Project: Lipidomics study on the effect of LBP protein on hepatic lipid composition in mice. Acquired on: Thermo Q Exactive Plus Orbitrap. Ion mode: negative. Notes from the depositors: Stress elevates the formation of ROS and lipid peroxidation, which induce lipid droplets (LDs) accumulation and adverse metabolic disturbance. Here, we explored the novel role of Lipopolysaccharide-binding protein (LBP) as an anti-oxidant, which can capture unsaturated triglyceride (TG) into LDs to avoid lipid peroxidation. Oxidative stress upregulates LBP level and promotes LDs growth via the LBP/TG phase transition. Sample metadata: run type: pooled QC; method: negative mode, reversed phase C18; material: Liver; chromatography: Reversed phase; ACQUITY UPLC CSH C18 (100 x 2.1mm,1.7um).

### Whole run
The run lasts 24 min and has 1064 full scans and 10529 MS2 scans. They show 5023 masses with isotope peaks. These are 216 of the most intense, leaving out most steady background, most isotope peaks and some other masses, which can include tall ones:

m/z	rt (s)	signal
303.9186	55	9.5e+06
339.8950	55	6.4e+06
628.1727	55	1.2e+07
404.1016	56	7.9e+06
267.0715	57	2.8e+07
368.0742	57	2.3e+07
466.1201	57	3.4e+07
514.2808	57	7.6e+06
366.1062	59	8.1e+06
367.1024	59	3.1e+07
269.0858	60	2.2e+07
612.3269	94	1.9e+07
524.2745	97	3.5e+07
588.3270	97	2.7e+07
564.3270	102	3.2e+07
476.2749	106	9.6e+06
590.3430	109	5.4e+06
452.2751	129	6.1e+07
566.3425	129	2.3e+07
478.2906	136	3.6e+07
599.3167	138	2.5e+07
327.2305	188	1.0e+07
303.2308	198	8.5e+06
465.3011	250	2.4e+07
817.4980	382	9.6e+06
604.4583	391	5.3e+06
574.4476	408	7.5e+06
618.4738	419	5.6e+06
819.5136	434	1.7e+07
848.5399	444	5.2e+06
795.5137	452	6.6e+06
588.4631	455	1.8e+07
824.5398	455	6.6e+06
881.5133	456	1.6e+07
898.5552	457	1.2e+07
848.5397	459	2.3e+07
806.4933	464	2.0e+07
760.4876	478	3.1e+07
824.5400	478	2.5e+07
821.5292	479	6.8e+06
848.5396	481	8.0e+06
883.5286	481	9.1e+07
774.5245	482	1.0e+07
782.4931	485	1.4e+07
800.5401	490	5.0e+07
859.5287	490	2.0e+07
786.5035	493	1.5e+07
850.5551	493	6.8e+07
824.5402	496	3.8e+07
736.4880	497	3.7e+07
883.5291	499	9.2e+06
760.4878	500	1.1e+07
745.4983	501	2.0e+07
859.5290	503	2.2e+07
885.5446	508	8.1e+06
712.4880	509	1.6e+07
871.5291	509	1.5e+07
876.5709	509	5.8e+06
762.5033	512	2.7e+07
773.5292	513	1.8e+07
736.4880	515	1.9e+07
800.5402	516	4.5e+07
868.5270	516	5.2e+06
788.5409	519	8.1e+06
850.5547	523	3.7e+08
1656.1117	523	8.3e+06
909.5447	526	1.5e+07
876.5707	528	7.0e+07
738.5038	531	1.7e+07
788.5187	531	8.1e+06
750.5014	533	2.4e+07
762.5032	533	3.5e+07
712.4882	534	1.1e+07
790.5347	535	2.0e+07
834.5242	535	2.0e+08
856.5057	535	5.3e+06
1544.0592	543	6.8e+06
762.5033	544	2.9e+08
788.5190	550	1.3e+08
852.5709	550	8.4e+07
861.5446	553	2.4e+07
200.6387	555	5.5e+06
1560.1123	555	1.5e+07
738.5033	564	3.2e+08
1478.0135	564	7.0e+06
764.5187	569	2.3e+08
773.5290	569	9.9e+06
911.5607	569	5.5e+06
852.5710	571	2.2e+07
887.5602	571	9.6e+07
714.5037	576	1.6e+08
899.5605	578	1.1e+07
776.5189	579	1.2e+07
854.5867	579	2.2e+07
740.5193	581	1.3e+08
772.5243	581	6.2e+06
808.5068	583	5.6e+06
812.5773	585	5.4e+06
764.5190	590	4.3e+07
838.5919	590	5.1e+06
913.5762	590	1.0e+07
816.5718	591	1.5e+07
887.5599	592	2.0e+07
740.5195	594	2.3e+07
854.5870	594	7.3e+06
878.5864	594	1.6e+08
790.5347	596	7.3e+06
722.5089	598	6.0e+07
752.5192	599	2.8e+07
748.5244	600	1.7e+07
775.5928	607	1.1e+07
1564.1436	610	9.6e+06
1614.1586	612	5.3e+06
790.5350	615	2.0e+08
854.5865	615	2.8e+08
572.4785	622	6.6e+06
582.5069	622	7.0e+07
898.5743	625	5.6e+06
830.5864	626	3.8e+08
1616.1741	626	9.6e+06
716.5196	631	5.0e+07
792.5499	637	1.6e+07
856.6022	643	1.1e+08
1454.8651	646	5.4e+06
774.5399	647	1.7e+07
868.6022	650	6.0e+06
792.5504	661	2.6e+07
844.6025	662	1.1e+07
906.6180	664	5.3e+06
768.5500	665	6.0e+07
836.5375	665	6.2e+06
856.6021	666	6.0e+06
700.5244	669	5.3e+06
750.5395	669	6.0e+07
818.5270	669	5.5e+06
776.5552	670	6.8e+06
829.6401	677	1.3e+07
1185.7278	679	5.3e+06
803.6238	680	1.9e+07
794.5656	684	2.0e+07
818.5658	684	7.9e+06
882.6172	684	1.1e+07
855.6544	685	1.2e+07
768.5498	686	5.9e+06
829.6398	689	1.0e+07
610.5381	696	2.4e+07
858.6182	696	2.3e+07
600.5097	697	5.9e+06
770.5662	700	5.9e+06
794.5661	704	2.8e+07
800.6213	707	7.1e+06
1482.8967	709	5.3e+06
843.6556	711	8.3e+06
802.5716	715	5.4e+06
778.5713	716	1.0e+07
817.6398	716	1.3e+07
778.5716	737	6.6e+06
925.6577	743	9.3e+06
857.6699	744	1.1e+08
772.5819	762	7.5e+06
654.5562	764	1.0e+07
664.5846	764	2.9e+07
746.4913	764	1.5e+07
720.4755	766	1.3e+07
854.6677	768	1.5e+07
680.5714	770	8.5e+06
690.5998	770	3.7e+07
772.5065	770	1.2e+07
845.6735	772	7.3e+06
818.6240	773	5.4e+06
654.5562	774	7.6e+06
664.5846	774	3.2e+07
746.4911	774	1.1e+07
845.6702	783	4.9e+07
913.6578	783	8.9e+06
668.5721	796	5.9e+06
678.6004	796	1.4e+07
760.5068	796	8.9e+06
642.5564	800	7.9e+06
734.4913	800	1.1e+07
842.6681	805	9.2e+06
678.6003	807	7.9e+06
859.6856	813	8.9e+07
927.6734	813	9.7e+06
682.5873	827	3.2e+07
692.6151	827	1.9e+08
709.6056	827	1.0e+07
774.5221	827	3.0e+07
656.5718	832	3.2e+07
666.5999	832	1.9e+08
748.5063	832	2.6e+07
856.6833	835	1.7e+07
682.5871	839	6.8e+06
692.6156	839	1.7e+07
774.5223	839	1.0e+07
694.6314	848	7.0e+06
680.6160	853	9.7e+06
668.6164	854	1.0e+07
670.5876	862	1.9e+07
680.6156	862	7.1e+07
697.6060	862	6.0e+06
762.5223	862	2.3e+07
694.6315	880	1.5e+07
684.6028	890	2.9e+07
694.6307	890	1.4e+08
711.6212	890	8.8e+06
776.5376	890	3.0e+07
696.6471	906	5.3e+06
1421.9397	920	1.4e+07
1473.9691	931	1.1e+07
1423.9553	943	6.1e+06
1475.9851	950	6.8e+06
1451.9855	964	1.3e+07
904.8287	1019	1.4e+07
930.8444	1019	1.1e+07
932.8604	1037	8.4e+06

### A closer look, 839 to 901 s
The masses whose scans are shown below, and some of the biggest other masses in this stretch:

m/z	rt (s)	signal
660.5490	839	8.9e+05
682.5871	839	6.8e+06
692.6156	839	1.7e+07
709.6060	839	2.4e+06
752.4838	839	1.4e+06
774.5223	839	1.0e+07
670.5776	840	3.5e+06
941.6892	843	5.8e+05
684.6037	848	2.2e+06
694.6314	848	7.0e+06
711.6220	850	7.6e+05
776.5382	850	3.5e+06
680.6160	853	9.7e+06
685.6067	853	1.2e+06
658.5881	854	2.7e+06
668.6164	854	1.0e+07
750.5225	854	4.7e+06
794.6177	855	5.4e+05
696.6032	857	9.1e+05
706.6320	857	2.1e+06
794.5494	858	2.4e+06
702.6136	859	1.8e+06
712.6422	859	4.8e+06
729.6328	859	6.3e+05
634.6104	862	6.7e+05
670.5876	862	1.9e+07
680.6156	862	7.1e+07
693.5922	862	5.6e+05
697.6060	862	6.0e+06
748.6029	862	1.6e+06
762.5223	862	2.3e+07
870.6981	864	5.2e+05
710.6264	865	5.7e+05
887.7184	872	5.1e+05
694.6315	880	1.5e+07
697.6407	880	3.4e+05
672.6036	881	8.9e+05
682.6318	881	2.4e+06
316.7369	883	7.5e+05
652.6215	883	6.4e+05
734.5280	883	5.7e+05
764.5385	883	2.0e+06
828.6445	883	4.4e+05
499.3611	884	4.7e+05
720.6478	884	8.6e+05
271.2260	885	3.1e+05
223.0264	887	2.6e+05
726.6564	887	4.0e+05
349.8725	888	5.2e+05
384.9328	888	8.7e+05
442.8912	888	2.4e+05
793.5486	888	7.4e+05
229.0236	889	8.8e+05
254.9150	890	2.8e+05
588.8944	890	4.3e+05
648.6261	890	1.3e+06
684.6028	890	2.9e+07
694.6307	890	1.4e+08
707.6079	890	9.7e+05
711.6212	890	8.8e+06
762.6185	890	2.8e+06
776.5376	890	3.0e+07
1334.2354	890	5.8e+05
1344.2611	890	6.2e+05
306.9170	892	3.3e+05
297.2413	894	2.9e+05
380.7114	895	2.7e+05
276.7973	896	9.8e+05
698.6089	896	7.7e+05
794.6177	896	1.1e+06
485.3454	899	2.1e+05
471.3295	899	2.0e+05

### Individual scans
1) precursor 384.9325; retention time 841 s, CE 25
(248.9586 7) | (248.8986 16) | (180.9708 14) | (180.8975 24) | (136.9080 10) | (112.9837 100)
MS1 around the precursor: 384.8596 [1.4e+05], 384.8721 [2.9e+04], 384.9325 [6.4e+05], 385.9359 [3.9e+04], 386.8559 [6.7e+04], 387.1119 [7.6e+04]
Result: Likely inorganic or metal-containing ion. (p = 0.80)

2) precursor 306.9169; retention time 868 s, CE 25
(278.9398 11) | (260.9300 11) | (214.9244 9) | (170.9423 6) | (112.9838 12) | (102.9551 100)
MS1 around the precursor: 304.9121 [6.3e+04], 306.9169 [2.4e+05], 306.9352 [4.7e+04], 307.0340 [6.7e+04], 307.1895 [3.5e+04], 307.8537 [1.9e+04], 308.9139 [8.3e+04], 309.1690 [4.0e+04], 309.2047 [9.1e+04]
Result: Likely inorganic or metal-containing ion. (p = 0.80)

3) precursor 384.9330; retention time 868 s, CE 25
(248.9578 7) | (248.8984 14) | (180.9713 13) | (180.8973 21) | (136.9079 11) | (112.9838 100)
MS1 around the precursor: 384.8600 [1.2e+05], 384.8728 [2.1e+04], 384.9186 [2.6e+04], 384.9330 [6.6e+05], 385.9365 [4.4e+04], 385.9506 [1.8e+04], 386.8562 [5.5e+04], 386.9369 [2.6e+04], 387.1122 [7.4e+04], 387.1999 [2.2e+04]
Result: Likely inorganic or metal-containing ion. (p = 0.80)

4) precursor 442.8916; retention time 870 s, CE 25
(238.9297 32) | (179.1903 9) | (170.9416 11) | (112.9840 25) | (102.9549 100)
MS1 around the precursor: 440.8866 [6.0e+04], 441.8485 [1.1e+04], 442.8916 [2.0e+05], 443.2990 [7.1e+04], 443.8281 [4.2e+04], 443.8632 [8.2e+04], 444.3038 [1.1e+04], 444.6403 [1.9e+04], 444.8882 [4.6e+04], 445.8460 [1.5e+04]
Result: Likely inorganic or metal-containing ion. (p = 0.80)

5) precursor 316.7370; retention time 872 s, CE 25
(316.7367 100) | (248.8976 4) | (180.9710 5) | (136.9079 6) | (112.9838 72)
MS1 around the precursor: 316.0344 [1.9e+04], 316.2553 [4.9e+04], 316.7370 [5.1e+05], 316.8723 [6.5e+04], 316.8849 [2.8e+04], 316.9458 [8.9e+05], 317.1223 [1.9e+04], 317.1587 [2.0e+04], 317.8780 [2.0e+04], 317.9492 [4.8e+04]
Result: Likely inorganic or metal-containing ion. (p = 0.80) The spectrum may be mixed.

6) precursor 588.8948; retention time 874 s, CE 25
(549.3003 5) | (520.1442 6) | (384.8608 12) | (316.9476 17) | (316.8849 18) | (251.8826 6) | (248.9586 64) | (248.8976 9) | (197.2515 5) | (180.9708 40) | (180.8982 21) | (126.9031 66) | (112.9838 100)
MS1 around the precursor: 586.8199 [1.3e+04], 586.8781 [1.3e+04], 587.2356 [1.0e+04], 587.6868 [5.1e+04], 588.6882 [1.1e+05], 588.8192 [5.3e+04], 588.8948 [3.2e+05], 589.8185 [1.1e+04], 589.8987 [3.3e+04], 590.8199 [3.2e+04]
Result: Likely inorganic or metal-containing ion. (p = 0.80)

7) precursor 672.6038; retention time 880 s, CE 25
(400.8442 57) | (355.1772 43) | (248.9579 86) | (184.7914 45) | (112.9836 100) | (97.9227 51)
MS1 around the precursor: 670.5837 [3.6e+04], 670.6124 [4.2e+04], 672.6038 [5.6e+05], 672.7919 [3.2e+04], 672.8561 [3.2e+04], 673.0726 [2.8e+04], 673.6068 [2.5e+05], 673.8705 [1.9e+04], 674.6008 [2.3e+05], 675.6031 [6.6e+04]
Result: Likely inorganic or metal-containing ion. (p = 0.65)

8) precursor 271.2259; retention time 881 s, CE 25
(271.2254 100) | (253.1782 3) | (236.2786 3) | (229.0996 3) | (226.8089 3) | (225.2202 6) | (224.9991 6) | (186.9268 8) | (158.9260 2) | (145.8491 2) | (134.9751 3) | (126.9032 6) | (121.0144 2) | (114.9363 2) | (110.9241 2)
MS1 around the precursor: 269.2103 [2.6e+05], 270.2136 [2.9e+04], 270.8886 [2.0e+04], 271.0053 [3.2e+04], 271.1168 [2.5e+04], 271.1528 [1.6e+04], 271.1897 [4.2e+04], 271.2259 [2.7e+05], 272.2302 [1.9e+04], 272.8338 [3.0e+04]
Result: Tentative composition C16H31O3-.

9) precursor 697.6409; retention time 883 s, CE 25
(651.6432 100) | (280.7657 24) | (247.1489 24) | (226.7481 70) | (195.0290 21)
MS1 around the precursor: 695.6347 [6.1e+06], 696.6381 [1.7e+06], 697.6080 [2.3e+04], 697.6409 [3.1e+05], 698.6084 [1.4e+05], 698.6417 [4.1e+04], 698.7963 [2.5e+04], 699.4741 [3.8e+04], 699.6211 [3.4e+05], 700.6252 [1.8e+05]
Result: Likely inorganic or metal-containing ion. (p = 0.65)

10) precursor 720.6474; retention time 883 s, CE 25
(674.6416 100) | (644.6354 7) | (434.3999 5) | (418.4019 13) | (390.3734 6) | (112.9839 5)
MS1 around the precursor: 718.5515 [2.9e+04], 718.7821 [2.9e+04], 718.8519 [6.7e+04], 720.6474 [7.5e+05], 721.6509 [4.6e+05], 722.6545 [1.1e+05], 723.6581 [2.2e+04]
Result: The ion is C45H86NO5-. (p = 1.00).
Annotated peaks:
  418.4019 C28H52NO-
  674.6416 C44H84NO3-

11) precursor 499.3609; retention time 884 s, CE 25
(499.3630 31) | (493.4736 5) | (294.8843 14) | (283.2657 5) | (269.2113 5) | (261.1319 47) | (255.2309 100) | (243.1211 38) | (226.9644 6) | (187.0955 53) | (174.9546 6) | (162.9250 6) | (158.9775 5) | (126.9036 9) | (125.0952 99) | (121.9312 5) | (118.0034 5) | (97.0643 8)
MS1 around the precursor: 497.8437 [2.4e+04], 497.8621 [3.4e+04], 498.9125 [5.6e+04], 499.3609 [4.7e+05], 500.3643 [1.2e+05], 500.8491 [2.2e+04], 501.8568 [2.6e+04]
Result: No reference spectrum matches. Candidate ion formulas, none certain: C22H52N4O6P- 0.25.

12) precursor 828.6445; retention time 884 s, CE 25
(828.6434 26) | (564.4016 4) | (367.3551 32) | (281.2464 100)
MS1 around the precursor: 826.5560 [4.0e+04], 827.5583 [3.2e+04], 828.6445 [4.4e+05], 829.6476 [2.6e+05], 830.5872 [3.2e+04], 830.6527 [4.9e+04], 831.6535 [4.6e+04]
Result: Ion C47H91NO8P-, likely [M-H]- of C47H92NO8P; structure open. (p = 1.00).
Annotated peaks:
  281.2464 C18H33O2-
  367.3551 C24H47O2-
  828.6434 C47H91NO8P- precursor

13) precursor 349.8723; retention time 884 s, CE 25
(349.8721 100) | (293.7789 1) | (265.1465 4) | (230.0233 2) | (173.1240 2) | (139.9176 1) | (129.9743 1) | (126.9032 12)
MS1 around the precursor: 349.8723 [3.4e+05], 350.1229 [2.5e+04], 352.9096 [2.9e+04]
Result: Likely inorganic or metal-containing ion. A better scan would help confirm this. (p = 0.78)

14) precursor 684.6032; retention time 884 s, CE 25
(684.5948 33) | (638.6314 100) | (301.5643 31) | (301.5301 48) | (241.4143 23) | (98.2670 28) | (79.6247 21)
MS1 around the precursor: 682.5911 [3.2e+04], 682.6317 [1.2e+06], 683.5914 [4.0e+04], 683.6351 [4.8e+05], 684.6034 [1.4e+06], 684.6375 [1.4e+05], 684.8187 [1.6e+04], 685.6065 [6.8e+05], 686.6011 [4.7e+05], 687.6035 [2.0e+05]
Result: The ion is C42H83ClNO3-. This ion alone may not settle the call. Some main peaks are unassigned, so the spectrum may be mixed.

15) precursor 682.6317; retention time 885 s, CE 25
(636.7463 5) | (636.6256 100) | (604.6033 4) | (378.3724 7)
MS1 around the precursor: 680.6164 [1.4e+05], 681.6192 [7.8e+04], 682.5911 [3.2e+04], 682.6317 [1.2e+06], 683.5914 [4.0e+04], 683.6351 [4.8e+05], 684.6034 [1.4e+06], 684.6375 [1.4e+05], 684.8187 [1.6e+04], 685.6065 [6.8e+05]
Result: The ion is C42H84NO5-. A better scan would help confirm this. (p = 0.96).
Annotated peaks:
  636.6256 C41H82NO3-

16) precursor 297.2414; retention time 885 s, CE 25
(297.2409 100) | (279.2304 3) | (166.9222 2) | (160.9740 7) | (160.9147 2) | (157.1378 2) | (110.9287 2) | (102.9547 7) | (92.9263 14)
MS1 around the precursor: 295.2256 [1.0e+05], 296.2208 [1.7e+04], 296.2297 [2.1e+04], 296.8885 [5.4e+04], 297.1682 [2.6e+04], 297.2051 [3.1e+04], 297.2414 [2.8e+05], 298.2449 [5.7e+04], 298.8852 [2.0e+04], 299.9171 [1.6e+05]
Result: Likely inorganic or metal-containing ion. (p = 0.80)

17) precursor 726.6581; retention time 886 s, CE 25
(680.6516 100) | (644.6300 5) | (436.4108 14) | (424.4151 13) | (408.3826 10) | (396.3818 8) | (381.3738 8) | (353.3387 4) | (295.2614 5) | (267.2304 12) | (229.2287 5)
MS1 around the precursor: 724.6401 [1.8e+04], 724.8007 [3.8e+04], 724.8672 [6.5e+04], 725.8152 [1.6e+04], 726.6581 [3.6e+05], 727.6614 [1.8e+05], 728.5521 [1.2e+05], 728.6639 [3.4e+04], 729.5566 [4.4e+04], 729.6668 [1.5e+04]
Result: The ion is C44H88NO6-. (p = 1.00).
Annotated peaks:
  267.2304 C17H31O2-
  295.2614 C19H35O2-
  353.3387 C23H45O2-
  396.3818 C25H50NO2-
  408.3826 C26H50NO2-
  644.6300 C43H82NO2-
  680.6516 C43H86NO4-

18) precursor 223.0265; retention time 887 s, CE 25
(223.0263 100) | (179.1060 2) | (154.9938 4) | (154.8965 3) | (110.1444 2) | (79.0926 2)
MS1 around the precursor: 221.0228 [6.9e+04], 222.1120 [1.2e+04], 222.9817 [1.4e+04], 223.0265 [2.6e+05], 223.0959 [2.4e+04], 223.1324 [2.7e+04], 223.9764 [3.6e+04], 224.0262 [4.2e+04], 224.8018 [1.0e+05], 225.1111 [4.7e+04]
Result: Likely inorganic or metal-containing ion. A better scan would help confirm this. (p = 0.78)

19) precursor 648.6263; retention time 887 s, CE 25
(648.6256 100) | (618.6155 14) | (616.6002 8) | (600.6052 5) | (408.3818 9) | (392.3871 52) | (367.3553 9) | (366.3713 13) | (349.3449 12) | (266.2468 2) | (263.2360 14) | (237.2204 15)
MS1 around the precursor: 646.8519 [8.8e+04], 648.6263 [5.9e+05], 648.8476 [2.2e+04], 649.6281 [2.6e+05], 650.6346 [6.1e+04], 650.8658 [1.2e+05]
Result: Elutes with scan 14, and together they fit one molecule, C42H83NO3, as [M+Cl]- there and [M-H]- here. Cer 42:1;O2, C42H83NO3, [M-H]- (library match). Sum composition; the individual chains are not resolved.
Annotated peaks:
  237.2204 C16H29O-
  263.2360 C18H31O-
  266.2468 C17H32NO-
  349.3449 C24H45O-
  366.3713 C24H48NO-
  367.3553 C24H47O2-
  392.3871 C26H50NO-
  408.3818 C26H50NO2-
  600.6052 C41H78NO-
  616.6002 C41H78NO2-
  618.6155 C41H80NO2-
  648.6256 C42H82NO3- precursor

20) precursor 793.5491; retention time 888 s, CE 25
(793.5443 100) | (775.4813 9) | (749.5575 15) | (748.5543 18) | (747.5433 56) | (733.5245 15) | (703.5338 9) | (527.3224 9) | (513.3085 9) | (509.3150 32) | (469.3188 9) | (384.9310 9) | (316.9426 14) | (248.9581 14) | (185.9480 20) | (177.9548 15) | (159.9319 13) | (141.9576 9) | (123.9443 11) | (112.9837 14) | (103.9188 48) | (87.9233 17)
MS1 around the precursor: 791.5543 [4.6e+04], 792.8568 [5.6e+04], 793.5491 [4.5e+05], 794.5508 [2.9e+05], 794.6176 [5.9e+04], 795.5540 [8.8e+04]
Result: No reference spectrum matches. No confident formula. Neutral losses: CO2 to 749.5575, CH2O2 to 747.5433.

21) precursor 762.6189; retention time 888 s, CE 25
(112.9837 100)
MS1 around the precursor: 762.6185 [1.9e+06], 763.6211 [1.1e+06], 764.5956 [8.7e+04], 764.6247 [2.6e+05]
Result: Appears at about the same time as scan 19, and together they fit one molecule, C42H83NO3, as [M-H]- there and [M+CF3COO]- here. From this scan alone: The ion is C44H85NNaO7-. This ion alone may not settle the call. Some main peaks are unassigned, so the spectrum may be mixed.

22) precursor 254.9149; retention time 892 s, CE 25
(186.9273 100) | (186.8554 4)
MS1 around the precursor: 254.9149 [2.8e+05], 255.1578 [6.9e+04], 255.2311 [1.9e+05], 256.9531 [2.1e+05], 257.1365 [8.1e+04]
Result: Likely inorganic or metal-containing ion. (p = 0.80)

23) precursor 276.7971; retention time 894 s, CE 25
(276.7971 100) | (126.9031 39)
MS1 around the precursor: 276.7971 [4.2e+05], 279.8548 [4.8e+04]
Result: Likely inorganic or metal-containing ion. (p = 0.65)

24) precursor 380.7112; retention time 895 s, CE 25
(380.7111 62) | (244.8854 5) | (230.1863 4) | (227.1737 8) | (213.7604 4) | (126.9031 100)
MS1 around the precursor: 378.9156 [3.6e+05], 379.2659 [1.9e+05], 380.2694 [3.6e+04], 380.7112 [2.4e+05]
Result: Likely inorganic or metal-containing ion. (p = 0.65)

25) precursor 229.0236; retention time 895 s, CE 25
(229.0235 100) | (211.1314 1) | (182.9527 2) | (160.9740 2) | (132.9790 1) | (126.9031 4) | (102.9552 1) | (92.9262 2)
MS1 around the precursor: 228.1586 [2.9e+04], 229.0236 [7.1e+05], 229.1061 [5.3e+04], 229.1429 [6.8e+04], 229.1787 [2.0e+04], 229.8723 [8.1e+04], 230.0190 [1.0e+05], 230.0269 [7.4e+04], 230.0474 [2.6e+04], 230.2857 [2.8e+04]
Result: Likely inorganic or metal-containing ion. (p = 0.80)

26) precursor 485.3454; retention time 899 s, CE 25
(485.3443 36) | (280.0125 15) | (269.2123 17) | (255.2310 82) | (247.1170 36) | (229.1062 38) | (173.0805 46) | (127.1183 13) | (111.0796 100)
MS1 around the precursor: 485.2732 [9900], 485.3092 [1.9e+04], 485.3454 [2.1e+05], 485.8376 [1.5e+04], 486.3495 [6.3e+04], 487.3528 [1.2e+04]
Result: The ion is C27H49O7-. (p = 0.99). Class: Glycerolipids.
Annotated peaks:
  173.0805 C8H13O4-
  229.1062 C11H17O5-
  247.1170 C11H19O6-
  255.2310 C16H31O2-
  485.3443 C27H49O7- precursor

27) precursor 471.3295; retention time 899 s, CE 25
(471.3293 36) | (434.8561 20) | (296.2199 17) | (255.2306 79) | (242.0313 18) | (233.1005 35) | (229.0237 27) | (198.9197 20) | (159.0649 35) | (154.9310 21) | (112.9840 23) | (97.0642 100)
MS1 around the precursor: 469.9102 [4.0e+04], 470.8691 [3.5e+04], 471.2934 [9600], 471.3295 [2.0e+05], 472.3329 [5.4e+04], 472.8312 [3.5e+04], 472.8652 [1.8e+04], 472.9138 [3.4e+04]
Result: Tentative composition C26H47O7-.
Annotated peaks:
  97.0642 C6H9O-
  159.0649 C7H11O4-
  233.1005 C10H17O6-
  255.2306 C16H31O2-
  471.3293 C26H47O7- precursor

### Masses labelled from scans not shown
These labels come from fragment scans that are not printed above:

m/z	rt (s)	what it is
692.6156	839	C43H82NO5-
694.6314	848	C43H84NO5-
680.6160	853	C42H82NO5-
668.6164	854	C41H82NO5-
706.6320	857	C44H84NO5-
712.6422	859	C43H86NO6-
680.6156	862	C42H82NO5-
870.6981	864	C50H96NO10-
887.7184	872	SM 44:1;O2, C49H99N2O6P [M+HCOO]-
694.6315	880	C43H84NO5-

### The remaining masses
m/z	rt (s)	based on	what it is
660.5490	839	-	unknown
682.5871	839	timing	probably [M+Cl]- of the molecule that gives 692.6156 (C42H81NO3)
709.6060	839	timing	probably [M+NO3]- of the molecule that gives 692.6156 (C42H81NO3)
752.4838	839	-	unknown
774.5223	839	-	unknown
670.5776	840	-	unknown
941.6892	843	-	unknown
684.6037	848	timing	probably [M+Cl]- of the molecule that gives 694.6314 (C42H83NO3)
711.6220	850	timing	probably [M+NO3]- of the molecule that gives 694.6314 (C42H83NO3)
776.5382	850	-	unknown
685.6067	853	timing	probably [M+NO3]- of the molecule that gives 668.6164 (C40H81NO3)
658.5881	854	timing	probably [M+Cl]- of the molecule that gives 668.6164 (C40H81NO3)
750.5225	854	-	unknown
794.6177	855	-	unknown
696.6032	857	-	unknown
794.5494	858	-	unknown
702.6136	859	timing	probably [M+Cl]- of the molecule that gives 712.6422 (C42H85NO4)
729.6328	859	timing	probably [M+NO3]- of the molecule that gives 712.6422 (C42H85NO4)
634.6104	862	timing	probably [M-H]- of the molecule that gives 680.6156 (C41H81NO3)
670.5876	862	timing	probably [M+Cl]- of the molecule that gives 680.6156 (C41H81NO3)
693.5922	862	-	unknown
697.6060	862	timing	probably [M+NO3]- of the molecule that gives 680.6156 (C41H81NO3)
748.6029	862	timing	probably [M+HCOO+HCOONa]- of the molecule that gives 680.6156 (C41H81NO3)
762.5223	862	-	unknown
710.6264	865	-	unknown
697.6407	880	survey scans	probably an isotope peak of 694.6315
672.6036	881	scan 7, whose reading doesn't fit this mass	unknown
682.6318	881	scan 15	probably C42H84NO5-
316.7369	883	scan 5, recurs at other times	probably an inorganic or metal-containing ion (perhaps background, or a peak's tail)
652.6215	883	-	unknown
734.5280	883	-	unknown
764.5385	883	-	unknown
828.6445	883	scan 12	probably C47H92NO8P [M-H]-
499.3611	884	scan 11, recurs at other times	unknown (perhaps background, or a peak's tail)
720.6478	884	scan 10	C45H86NO5-
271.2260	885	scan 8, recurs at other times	tentatively C16H31O3- (perhaps background, or a peak's tail)
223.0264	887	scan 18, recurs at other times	probably an inorganic or metal-containing ion (perhaps background, or a peak's tail)
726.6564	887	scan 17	C44H88NO6-
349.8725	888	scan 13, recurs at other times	probably an inorganic or metal-containing ion (perhaps background, or a peak's tail)
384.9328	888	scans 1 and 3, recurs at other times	probably an inorganic or metal-containing ion (perhaps background, or a peak's tail)
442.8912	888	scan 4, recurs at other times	probably an inorganic or metal-containing ion (perhaps background, or a peak's tail)
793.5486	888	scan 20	unknown
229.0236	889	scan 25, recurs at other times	probably an inorganic or metal-containing ion (perhaps background, or a peak's tail)
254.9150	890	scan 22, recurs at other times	probably an inorganic or metal-containing ion (perhaps background, or a peak's tail)
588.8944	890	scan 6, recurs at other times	probably an inorganic or metal-containing ion (perhaps background, or a peak's tail)
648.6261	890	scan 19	putatively Cer 42:1;O2, C42H83NO3 [M-H]-
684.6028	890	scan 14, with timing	probably [M+Cl]- of the molecule that gives 648.6261 (putatively Cer 42:1;O2)
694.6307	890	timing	probably [M+HCOO]- of the molecule that gives 648.6261 (putatively Cer 42:1;O2)
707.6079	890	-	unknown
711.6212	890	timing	probably [M+NO3]- of the molecule that gives 648.6261 (putatively Cer 42:1;O2)
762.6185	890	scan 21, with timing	probably C44H85NNaO7- (the spectrum may be mixed), though it may just be [M+CF3COO]- of the molecule that gives 648.6261 (putatively Cer 42:1;O2)
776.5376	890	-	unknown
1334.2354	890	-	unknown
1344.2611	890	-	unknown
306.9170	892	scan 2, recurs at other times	probably an inorganic or metal-containing ion (perhaps background, or a peak's tail)
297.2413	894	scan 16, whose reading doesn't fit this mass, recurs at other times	unknown (perhaps background, or a peak's tail)
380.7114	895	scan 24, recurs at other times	probably an inorganic or metal-containing ion (perhaps background, or a peak's tail)
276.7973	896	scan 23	probably an inorganic or metal-containing ion
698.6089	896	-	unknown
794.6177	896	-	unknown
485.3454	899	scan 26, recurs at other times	C27H49O7- (perhaps background, or a peak's tail)
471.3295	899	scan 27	tentatively C26H47O7-

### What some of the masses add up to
- At 839 s, 3 masses probably come from one molecule, C42H81NO3: 692.6156 [M+HCOO]-, 682.5871 [M+Cl]- and 709.6060 [M+NO3]-.
- At 848 s, 3 masses probably come from one molecule, C42H83NO3: 694.6314 [M+HCOO]-, 684.6037 [M+Cl]- and 711.6220 [M+NO3]-.
- At 854 s, 3 masses probably come from one molecule, C40H81NO3: 668.6164 [M+HCOO]-, 658.5881 [M+Cl]- and 685.6067 [M+NO3]-.
- At 859 s, 3 masses probably come from one molecule, C42H85NO4: 712.6422 [M+HCOO]-, 702.6136 [M+Cl]- and 729.6328 [M+NO3]-.
- At 862 s, 5 masses probably come from one molecule, C41H81NO3: 680.6156 [M+HCOO]-, 634.6104 [M-H]-, 670.5876 [M+Cl]-, 697.6060 [M+NO3]- and 748.6029 [M+HCOO+HCOONa]-.
- At 890 s, 4 masses probably come from one molecule, putatively Cer 42:1;O2 (C42H83NO3): 648.6261 [M-H]-, 694.6307 [M+HCOO]-, 684.6028 [M+Cl]- and 711.6212 [M+NO3]-.